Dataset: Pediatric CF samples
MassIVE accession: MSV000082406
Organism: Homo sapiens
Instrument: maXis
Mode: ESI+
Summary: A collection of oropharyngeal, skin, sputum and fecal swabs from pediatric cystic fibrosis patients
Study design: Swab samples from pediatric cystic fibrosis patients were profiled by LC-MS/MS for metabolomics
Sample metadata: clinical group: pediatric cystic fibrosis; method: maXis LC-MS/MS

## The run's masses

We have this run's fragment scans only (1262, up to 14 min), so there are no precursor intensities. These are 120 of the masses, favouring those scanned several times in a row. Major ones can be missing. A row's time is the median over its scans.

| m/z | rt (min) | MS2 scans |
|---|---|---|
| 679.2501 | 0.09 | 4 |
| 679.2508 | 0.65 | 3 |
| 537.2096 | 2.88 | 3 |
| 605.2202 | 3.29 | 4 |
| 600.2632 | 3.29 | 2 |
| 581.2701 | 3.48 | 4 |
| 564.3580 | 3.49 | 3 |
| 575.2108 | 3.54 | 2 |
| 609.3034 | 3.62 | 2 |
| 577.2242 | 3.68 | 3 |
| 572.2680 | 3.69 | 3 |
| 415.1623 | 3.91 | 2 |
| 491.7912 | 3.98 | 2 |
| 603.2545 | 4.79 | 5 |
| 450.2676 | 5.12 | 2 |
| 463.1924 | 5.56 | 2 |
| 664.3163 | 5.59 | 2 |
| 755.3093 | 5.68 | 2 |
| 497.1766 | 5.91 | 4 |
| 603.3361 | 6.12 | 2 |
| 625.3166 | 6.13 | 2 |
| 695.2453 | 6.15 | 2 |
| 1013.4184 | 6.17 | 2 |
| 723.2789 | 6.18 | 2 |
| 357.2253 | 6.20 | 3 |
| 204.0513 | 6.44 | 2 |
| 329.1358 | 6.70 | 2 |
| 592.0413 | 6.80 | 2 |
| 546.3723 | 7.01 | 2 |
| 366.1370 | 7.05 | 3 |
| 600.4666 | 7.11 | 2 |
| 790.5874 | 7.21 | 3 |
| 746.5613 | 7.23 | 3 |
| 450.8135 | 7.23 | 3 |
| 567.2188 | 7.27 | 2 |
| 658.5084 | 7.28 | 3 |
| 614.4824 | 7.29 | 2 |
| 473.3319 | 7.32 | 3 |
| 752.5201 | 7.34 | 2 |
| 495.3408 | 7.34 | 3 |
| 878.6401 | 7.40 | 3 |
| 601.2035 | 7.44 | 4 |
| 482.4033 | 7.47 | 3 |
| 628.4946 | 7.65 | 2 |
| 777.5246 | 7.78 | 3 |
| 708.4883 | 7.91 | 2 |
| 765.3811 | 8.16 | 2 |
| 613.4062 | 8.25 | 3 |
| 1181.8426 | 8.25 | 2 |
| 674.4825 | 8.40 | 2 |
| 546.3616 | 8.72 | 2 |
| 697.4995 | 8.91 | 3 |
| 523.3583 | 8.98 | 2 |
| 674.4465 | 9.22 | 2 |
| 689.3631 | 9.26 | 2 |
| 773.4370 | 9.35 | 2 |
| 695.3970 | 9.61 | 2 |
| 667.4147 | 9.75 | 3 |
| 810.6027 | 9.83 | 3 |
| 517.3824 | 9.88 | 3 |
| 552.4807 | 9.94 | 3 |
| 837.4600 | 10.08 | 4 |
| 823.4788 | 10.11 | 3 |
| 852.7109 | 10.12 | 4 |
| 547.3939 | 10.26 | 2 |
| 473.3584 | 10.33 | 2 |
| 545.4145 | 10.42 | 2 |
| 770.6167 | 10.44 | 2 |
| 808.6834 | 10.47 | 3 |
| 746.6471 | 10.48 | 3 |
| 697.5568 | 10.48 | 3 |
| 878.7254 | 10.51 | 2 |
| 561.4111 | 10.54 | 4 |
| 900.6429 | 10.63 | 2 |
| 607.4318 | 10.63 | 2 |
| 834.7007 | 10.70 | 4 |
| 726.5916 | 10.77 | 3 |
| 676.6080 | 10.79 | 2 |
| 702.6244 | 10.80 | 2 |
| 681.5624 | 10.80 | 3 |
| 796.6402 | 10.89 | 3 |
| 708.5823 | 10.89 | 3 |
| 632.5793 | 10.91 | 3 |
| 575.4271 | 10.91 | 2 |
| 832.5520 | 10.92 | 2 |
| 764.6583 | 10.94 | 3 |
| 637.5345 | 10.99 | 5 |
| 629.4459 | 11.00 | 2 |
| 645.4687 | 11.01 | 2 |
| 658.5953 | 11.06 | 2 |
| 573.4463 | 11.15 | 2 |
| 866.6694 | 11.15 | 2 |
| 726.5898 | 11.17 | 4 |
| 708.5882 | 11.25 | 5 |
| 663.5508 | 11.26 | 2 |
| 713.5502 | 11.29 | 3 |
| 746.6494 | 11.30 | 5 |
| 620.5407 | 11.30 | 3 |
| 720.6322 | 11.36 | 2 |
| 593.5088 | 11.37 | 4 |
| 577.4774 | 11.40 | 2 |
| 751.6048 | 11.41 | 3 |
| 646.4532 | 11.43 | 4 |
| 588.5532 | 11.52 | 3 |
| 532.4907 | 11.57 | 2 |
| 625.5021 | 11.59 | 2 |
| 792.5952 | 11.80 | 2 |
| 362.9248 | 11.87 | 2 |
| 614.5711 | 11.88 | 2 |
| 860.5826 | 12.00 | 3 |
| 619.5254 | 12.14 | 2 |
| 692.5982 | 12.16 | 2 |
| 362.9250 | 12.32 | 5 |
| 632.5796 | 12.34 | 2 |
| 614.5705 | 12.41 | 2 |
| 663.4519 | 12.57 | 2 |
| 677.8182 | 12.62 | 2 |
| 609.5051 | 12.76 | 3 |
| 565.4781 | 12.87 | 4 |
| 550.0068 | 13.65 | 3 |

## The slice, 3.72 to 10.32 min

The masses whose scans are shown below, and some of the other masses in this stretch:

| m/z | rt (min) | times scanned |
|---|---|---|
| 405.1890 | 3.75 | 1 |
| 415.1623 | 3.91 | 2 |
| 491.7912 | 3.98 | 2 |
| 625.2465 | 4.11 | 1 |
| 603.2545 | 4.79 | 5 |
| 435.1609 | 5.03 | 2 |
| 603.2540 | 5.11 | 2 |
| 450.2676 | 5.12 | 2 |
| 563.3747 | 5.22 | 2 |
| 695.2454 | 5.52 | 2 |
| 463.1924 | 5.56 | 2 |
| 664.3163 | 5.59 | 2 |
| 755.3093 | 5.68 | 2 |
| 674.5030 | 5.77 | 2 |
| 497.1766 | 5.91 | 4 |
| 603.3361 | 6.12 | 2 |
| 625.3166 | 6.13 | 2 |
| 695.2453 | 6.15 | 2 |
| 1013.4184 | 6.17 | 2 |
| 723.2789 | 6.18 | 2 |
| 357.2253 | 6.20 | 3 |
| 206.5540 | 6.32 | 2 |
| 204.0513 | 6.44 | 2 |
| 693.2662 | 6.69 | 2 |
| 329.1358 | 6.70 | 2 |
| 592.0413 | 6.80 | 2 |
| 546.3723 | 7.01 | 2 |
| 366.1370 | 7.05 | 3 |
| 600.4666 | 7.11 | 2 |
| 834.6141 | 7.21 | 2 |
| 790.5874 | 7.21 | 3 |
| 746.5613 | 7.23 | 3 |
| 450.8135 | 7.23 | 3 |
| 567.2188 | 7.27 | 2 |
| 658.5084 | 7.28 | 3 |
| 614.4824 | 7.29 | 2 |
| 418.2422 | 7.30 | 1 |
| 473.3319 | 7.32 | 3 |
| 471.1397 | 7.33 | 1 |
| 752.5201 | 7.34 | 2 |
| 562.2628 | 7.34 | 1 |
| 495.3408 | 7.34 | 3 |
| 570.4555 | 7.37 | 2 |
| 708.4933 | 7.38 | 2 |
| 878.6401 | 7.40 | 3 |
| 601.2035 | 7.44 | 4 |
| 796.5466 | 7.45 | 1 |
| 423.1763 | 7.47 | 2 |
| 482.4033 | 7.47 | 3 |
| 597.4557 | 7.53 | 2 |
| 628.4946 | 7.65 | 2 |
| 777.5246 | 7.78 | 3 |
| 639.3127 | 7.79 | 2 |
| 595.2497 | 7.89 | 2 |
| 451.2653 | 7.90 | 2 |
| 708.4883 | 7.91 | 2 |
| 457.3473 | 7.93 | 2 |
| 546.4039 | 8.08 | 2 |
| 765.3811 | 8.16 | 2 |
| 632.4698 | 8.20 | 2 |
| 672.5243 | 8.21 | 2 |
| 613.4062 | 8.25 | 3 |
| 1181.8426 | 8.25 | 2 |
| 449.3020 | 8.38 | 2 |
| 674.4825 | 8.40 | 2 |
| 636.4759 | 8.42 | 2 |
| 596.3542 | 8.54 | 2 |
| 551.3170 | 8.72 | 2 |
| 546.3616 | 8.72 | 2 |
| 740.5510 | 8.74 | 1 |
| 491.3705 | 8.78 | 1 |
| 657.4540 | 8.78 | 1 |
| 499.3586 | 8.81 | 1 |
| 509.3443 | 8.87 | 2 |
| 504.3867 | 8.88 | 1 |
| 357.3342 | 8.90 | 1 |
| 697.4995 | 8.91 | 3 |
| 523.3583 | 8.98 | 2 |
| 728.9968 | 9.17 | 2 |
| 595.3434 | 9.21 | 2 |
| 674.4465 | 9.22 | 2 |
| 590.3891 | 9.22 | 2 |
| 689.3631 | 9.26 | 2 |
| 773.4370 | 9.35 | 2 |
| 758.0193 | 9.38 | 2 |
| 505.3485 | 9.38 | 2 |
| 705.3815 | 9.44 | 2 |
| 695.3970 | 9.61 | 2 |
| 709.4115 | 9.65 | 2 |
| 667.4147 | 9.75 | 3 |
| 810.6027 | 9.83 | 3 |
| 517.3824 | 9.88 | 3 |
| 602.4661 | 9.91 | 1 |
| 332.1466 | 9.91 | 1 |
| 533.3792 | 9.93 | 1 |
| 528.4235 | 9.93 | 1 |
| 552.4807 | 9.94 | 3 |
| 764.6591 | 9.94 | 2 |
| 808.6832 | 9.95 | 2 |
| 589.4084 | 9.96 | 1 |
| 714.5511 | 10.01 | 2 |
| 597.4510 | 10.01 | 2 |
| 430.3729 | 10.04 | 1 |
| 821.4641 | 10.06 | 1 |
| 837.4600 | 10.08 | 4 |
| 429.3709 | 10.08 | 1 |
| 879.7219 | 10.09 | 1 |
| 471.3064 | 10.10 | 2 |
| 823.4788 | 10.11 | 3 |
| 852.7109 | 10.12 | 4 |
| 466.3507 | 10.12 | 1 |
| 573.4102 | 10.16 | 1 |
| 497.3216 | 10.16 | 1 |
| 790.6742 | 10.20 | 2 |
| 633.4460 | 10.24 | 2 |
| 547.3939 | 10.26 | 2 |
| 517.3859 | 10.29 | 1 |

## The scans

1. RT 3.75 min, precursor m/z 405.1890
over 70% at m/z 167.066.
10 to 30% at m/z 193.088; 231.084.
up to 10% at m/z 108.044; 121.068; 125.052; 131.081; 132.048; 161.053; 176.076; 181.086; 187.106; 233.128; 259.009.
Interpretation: Tentative composition C22H29O7+. Another ion of the same compound would help confirm this. Much of the strong signal is not assigned to this ion.

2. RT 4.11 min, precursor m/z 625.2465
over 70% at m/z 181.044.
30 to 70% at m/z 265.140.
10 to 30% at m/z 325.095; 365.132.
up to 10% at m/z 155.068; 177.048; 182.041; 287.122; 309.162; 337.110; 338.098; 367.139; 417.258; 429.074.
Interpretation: Composition C30H41O14+; not identified further. A better scan would help confirm this. Much of the strong signal is not assigned to this ion.

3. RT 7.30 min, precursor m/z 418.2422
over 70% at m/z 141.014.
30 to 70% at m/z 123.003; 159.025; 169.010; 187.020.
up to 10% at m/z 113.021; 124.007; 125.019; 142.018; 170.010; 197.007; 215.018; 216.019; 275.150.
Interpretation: Composition C20H36NO8+; not identified further. A better scan would help confirm this. Much of the strong signal is not assigned to this ion.

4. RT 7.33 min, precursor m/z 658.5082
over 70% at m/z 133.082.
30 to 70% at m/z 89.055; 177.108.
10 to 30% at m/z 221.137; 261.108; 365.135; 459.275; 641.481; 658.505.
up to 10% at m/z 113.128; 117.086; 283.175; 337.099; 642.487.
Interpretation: C33H72NO11+; most likely C33H68O11 as [M+NH4]+. No structure assigned. Much of the strong signal is not assigned to this ion.

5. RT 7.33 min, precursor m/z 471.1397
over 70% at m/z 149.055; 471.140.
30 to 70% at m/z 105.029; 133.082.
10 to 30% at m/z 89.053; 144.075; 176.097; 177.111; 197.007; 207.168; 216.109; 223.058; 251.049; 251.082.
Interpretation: Tentative composition C23H28KO8+. A better scan would help confirm this. Much of the strong signal is not assigned to this ion.

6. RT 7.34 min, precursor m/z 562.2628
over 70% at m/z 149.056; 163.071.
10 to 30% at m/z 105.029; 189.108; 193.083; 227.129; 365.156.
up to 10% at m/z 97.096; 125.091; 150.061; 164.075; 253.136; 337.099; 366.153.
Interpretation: Tentative composition C29H40NO10+. Another ion of the same compound would help confirm this. Much of the strong signal is not assigned to this ion.

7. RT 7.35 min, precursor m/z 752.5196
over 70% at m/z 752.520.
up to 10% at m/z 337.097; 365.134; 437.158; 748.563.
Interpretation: Tentative composition C42H75NO8P+. A better scan would help confirm this.

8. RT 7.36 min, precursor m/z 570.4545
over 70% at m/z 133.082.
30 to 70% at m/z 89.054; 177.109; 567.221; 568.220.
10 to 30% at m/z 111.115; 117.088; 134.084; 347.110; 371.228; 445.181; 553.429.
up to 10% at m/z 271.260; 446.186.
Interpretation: Tentative composition C29H64NO9+. Much of the strong signal is not assigned to this ion.

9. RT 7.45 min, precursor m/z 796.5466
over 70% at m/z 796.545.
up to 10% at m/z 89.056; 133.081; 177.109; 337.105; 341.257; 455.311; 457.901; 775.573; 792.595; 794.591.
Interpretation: Tentative composition C44H79NO9P+. A better scan would help confirm this.

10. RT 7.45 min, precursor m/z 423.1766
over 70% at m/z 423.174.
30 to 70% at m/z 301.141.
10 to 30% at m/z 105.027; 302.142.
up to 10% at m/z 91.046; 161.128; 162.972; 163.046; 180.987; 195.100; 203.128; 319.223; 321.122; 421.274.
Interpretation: Tentative composition C23H28NaO6+.
Peaks: m/z 423.174 C23H28NaO6+ (precursor) | m/z 203.128 C10H19O4+ | m/z 195.100 C11H15O3+

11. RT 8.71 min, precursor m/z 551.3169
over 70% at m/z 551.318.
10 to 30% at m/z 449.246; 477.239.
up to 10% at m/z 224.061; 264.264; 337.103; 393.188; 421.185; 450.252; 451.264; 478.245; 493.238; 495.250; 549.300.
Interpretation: Tentative composition C28H48NaO9+. Another ion of the same compound would help confirm this.

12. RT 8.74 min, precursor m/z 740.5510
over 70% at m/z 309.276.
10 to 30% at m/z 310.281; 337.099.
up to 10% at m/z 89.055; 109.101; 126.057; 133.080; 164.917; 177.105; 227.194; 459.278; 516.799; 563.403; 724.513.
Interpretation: Tentative composition C38H78NO12+.
Peaks: m/z 309.276 C20H37O2+

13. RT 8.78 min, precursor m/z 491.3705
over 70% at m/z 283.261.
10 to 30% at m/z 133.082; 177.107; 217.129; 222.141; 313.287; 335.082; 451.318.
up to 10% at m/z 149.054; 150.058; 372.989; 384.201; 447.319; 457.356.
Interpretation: Tentative composition C30H51O5+. Another ion of the same compound would help confirm this.

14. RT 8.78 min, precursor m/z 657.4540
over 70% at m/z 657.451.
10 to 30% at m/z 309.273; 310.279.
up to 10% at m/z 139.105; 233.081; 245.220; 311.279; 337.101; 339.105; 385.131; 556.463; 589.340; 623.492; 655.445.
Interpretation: Composition C34H66NaO10+; not identified further. Another ion of the same compound would help confirm this.

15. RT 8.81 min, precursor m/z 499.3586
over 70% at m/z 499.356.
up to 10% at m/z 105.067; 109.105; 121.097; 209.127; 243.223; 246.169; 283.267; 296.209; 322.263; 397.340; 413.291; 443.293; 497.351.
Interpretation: Tentative composition C26H52NaO7+. Another ion of the same compound would help confirm this.

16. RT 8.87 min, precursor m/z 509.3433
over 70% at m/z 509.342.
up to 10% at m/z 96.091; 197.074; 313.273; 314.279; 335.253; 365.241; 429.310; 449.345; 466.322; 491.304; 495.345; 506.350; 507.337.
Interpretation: Composition C27H50NaO7+; not identified further. Another ion of the same compound would help confirm this.

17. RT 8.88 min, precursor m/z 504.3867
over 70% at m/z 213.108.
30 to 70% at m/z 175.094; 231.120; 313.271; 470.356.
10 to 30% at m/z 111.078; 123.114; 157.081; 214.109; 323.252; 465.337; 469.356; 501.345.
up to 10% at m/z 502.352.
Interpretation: Tentative composition C27H54NO7+. A better scan would help confirm this. Much of the strong signal is not assigned to this ion.

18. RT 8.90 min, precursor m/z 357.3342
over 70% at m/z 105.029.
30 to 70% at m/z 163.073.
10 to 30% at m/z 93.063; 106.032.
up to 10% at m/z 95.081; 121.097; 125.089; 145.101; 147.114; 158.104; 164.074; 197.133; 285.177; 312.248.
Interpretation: Tentative composition C22H45O3+. A better scan would help confirm this. Much of the strong signal is not assigned to this ion.

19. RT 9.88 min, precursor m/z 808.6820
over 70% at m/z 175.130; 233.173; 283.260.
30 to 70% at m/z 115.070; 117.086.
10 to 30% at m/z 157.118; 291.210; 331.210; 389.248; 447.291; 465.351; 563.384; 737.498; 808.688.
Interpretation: Tentative composition C45H94NO10+. A better scan would help confirm this. Much of the strong signal is not assigned to this ion.

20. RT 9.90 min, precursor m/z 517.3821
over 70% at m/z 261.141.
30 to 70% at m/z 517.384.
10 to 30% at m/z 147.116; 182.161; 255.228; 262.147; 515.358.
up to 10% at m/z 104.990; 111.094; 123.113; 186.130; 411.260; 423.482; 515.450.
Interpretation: Tentative composition C30H54NaO5+. A better scan would help confirm this. Much of the strong signal is not assigned to this ion.

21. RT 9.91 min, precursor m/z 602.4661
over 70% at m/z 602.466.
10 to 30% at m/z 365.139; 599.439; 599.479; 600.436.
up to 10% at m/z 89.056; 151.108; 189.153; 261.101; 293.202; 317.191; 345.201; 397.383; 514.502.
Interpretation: No formula scored well. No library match.

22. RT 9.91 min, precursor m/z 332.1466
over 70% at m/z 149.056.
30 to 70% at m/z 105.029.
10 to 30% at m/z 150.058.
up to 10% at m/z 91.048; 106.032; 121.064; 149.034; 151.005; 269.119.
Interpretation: Composition C18H22NO5+; not identified further. A better scan would help confirm this. Much of the strong signal is not assigned to this ion.

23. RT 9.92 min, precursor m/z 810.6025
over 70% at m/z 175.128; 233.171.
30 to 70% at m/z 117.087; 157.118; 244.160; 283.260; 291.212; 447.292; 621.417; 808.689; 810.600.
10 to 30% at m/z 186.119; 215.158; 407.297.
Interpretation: Tentative composition C46H85NO8P+. A better scan would help confirm this.

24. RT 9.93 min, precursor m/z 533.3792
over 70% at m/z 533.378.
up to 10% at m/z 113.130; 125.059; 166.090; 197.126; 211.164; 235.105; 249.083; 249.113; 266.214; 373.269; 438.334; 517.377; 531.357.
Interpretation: Tentative composition C30H54NaO6+. Another ion of the same compound would help confirm this.

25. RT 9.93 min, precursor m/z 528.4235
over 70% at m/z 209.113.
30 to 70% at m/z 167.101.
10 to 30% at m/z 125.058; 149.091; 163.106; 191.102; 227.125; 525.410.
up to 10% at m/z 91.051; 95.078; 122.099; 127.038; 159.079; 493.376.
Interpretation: Tentative composition C30H58NO6+. Much of the strong signal is not assigned to this ion.

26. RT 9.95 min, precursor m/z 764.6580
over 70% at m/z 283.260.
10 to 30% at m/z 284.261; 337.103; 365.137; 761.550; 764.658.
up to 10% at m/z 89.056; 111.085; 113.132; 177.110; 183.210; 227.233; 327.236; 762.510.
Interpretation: Tentative composition C43H90NO9+. A better scan would help confirm this. Much of the strong signal is not assigned to this ion.

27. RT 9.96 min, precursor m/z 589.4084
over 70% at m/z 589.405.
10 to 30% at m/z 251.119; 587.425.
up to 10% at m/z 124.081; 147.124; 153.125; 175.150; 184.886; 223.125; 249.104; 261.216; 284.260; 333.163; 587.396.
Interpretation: Tentative composition C35H57O7+. A better scan would help confirm this.

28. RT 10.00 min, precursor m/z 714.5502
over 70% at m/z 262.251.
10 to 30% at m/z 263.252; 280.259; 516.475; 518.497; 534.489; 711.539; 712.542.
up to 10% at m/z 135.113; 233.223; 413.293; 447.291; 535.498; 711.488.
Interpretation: Composition C40H76NO9+; not identified further. A better scan would help confirm this.

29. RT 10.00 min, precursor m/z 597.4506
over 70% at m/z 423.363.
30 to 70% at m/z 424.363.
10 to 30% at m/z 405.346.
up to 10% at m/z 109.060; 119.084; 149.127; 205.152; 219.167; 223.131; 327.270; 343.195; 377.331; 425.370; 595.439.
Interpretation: Tentative composition C38H61O5+. A better scan would help confirm this.
Peaks: m/z 423.363 C30H47O+ (C8H14O4 lost) | m/z 223.131 C13H19O3+
Structure candidates for C38H60O5 [M+H]+, most likely first: 0.11 C=C(C)C1CCC2(C=O)CCC3(C)C(CCC4C5(C)CCC(OC(=O)CC(C)(C)CC(=O)OC)C(C)(C)C5CCC43C)C12 | 0.89 something else

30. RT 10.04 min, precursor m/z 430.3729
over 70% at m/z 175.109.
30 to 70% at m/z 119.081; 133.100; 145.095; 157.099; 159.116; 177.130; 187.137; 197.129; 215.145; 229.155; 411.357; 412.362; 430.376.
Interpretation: Neutral losses: H2O to 412.362. Fragments with one fitting formula: 159.116 C12H15+, 119.081 C4H11N2O2+. No formula scored well. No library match.

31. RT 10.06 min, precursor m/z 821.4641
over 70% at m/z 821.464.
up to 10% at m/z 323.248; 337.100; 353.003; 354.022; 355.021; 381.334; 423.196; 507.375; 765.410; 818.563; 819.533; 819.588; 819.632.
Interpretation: Tentative composition C42H70NaO14+. A better scan would help confirm this.

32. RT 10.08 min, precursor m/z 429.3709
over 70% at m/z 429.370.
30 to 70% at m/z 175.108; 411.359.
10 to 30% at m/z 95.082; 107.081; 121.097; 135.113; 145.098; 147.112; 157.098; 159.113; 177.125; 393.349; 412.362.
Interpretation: Composition C29H49O2+; not identified further. A better scan would help confirm this. Much of the strong signal is not assigned to this ion.

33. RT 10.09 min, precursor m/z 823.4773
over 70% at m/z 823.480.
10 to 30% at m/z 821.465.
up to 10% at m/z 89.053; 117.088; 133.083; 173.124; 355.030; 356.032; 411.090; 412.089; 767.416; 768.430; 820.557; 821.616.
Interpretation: Tentative composition C42H72NaO14+. A better scan would help confirm this.

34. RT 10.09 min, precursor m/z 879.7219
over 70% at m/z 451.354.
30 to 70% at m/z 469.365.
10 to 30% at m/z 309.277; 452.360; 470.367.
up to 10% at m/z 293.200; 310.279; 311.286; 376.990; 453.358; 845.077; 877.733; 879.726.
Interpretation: Tentative composition C58H96NaO4+.

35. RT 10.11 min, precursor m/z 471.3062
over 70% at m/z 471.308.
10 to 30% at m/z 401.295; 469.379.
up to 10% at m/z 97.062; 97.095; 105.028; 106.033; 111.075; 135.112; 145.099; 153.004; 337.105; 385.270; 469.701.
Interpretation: Composition C27H44NaO5+; not identified further. Another ion of the same compound would help confirm this.

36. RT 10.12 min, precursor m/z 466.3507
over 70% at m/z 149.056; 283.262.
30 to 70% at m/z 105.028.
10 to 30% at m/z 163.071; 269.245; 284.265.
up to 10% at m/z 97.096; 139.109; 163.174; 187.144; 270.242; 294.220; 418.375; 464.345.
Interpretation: Tentative composition C27H48NO5+. A better scan would help confirm this. Much of the strong signal is not assigned to this ion.

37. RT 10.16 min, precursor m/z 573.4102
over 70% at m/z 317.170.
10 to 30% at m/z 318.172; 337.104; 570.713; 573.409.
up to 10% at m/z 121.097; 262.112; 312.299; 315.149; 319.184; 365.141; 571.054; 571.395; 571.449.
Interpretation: Tentative composition C33H58NaO6+. A better scan would help confirm this.
Peaks: m/z 573.409 C33H58NaO6+ (precursor) | m/z 317.170 C17H26NaO4+

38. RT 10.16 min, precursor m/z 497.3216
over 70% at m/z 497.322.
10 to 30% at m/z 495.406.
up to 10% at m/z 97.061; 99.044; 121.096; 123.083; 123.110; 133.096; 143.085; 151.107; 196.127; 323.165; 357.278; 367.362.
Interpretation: Composition C29H46NaO5+; not identified further. Another ion of the same compound would help confirm this.

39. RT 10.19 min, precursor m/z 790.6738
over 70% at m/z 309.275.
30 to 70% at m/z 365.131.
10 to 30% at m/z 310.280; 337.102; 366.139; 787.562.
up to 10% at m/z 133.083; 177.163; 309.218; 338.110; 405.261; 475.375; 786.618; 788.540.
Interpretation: Tentative composition C45H92NO9+. A better scan would help confirm this. Much of the strong signal is not assigned to this ion.

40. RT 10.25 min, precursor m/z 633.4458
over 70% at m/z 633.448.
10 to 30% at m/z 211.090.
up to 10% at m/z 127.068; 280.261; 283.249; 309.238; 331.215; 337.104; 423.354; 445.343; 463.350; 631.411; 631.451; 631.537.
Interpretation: Tentative composition C39H62NaO5+. Another ion of the same compound would help confirm this.

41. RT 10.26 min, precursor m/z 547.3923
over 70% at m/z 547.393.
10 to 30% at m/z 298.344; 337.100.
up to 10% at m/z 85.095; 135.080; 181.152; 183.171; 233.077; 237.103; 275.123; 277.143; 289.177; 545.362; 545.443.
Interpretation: Fragments with one fitting formula: 135.080 C9H11O+. No formula scored well. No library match.

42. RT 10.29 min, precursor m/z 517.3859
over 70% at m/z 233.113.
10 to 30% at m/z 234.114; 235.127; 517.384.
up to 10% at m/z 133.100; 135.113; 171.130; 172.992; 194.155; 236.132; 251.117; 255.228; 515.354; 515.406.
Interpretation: Tentative composition C30H54NaO5+. Another ion of the same compound would help confirm this.

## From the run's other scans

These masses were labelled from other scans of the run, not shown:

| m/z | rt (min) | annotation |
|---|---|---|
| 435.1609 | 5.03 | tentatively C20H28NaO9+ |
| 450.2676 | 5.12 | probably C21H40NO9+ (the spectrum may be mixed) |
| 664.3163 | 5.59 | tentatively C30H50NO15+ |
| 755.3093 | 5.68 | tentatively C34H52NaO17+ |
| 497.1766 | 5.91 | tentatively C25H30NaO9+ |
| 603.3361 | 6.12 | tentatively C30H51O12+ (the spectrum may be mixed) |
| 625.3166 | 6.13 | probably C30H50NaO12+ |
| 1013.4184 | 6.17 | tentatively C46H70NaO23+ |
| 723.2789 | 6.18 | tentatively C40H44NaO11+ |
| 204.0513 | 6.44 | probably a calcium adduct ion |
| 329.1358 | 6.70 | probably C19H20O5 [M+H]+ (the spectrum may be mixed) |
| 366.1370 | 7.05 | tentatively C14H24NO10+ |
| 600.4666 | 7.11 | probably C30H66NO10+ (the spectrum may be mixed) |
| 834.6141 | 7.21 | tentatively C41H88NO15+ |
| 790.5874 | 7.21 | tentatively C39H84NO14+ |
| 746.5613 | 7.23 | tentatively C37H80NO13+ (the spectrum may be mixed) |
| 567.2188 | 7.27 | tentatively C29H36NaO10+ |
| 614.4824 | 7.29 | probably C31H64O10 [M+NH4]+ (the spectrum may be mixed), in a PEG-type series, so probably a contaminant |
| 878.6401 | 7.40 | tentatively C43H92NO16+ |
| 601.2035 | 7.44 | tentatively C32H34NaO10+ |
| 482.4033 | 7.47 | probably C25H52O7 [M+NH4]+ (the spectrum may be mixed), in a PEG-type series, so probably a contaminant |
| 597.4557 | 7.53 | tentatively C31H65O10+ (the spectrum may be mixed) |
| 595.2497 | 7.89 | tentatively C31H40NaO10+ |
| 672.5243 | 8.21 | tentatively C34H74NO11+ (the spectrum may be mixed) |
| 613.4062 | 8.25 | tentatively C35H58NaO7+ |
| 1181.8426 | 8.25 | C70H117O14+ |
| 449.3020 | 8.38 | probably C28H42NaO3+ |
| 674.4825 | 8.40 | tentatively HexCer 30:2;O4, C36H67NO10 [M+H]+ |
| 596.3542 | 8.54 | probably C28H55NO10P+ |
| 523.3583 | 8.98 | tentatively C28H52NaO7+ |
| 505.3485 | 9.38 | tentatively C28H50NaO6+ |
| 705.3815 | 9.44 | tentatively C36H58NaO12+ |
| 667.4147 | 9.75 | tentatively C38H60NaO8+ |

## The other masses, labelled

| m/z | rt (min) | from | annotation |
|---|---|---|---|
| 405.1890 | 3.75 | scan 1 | tentatively C22H29O7+ (the spectrum may be mixed) |
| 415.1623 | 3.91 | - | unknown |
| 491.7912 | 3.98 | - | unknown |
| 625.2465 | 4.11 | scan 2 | probably C30H41O14+ (the spectrum may be mixed) |
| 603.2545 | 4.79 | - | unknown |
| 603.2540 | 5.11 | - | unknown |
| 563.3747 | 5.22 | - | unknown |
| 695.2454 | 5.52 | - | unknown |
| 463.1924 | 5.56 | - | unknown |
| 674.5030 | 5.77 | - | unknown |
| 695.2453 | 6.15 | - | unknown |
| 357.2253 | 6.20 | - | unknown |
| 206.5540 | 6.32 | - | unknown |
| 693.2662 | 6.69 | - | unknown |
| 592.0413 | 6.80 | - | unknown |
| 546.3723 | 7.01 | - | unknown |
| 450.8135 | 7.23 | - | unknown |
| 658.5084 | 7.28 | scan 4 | probably C33H68O11 [M+NH4]+ (the spectrum may be mixed), in a PEG-type series, so probably a contaminant |
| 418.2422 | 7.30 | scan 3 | probably C20H36NO8+ (the spectrum may be mixed) |
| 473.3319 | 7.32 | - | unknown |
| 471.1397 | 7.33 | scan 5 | tentatively C23H28KO8+ (the spectrum may be mixed) |
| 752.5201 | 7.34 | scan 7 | tentatively C42H75NO8P+ |
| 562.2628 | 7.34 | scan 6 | tentatively C29H40NO10+ (the spectrum may be mixed) |
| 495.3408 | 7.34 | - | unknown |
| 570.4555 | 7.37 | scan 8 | tentatively C29H64NO9+ (the spectrum may be mixed), in a PEG-type series, so probably a contaminant |
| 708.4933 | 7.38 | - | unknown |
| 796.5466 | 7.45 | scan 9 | tentatively C44H79NO9P+ |
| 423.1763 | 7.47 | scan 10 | tentatively C23H28NaO6+ |
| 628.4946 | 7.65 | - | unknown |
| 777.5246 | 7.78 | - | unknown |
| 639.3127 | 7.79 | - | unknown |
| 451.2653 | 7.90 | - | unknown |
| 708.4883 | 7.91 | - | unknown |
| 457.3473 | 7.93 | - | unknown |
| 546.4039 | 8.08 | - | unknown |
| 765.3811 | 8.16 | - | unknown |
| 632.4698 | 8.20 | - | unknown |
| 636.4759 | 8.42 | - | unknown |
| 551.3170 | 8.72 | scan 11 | tentatively C28H48NaO9+ |
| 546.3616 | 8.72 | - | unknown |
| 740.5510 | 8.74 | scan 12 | tentatively C38H78NO12+ |
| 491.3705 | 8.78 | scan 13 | tentatively C30H51O5+ |
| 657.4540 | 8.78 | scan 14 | probably C34H66NaO10+ |
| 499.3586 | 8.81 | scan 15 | tentatively C26H52NaO7+ |
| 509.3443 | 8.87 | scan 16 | probably C27H50NaO7+ |
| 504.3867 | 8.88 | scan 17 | tentatively C27H54NO7+ (the spectrum may be mixed) |
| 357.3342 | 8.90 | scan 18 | tentatively C22H45O3+ (the spectrum may be mixed) |
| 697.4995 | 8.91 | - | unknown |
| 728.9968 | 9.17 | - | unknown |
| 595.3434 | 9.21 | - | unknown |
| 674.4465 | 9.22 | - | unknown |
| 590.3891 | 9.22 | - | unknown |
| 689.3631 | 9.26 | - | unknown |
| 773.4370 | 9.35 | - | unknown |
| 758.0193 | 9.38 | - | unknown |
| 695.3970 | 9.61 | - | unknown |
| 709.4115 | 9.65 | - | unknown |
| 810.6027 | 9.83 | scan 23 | tentatively C46H85NO8P+ |
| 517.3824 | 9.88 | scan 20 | tentatively C30H54NaO5+ (the spectrum may be mixed) |
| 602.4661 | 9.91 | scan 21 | unknown |
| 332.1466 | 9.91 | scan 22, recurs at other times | probably C18H22NO5+ (the spectrum may be mixed) (perhaps background, or a peak's tail) |
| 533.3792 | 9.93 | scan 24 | tentatively C30H54NaO6+ |
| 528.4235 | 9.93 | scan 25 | tentatively C30H58NO6+ (the spectrum may be mixed) |
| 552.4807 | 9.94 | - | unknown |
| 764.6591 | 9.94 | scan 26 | tentatively C43H90NO9+ (the spectrum may be mixed) |
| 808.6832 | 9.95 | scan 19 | tentatively C45H94NO10+ (the spectrum may be mixed) |
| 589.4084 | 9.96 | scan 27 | tentatively C35H57O7+ |
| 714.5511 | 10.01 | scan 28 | probably C40H76NO9+ |
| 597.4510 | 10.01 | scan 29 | tentatively C38H61O5+ |
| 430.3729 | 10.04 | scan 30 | unknown |
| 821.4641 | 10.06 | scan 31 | tentatively C42H70NaO14+ |
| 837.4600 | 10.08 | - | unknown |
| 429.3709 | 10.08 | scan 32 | probably C29H49O2+ (the spectrum may be mixed) |
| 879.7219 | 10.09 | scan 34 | tentatively C58H96NaO4+ |
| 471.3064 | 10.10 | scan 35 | probably C27H44NaO5+ |
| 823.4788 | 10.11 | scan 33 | tentatively C42H72NaO14+ |
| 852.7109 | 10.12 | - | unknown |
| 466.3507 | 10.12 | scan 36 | tentatively C27H48NO5+ (the spectrum may be mixed) |
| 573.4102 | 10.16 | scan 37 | tentatively C33H58NaO6+ |
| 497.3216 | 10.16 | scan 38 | probably C29H46NaO5+ |
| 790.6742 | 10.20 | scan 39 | tentatively C45H92NO9+ (the spectrum may be mixed) |
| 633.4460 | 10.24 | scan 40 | tentatively C39H62NaO5+ |
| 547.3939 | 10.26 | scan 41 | unknown |
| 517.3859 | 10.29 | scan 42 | tentatively C30H54NaO5+ |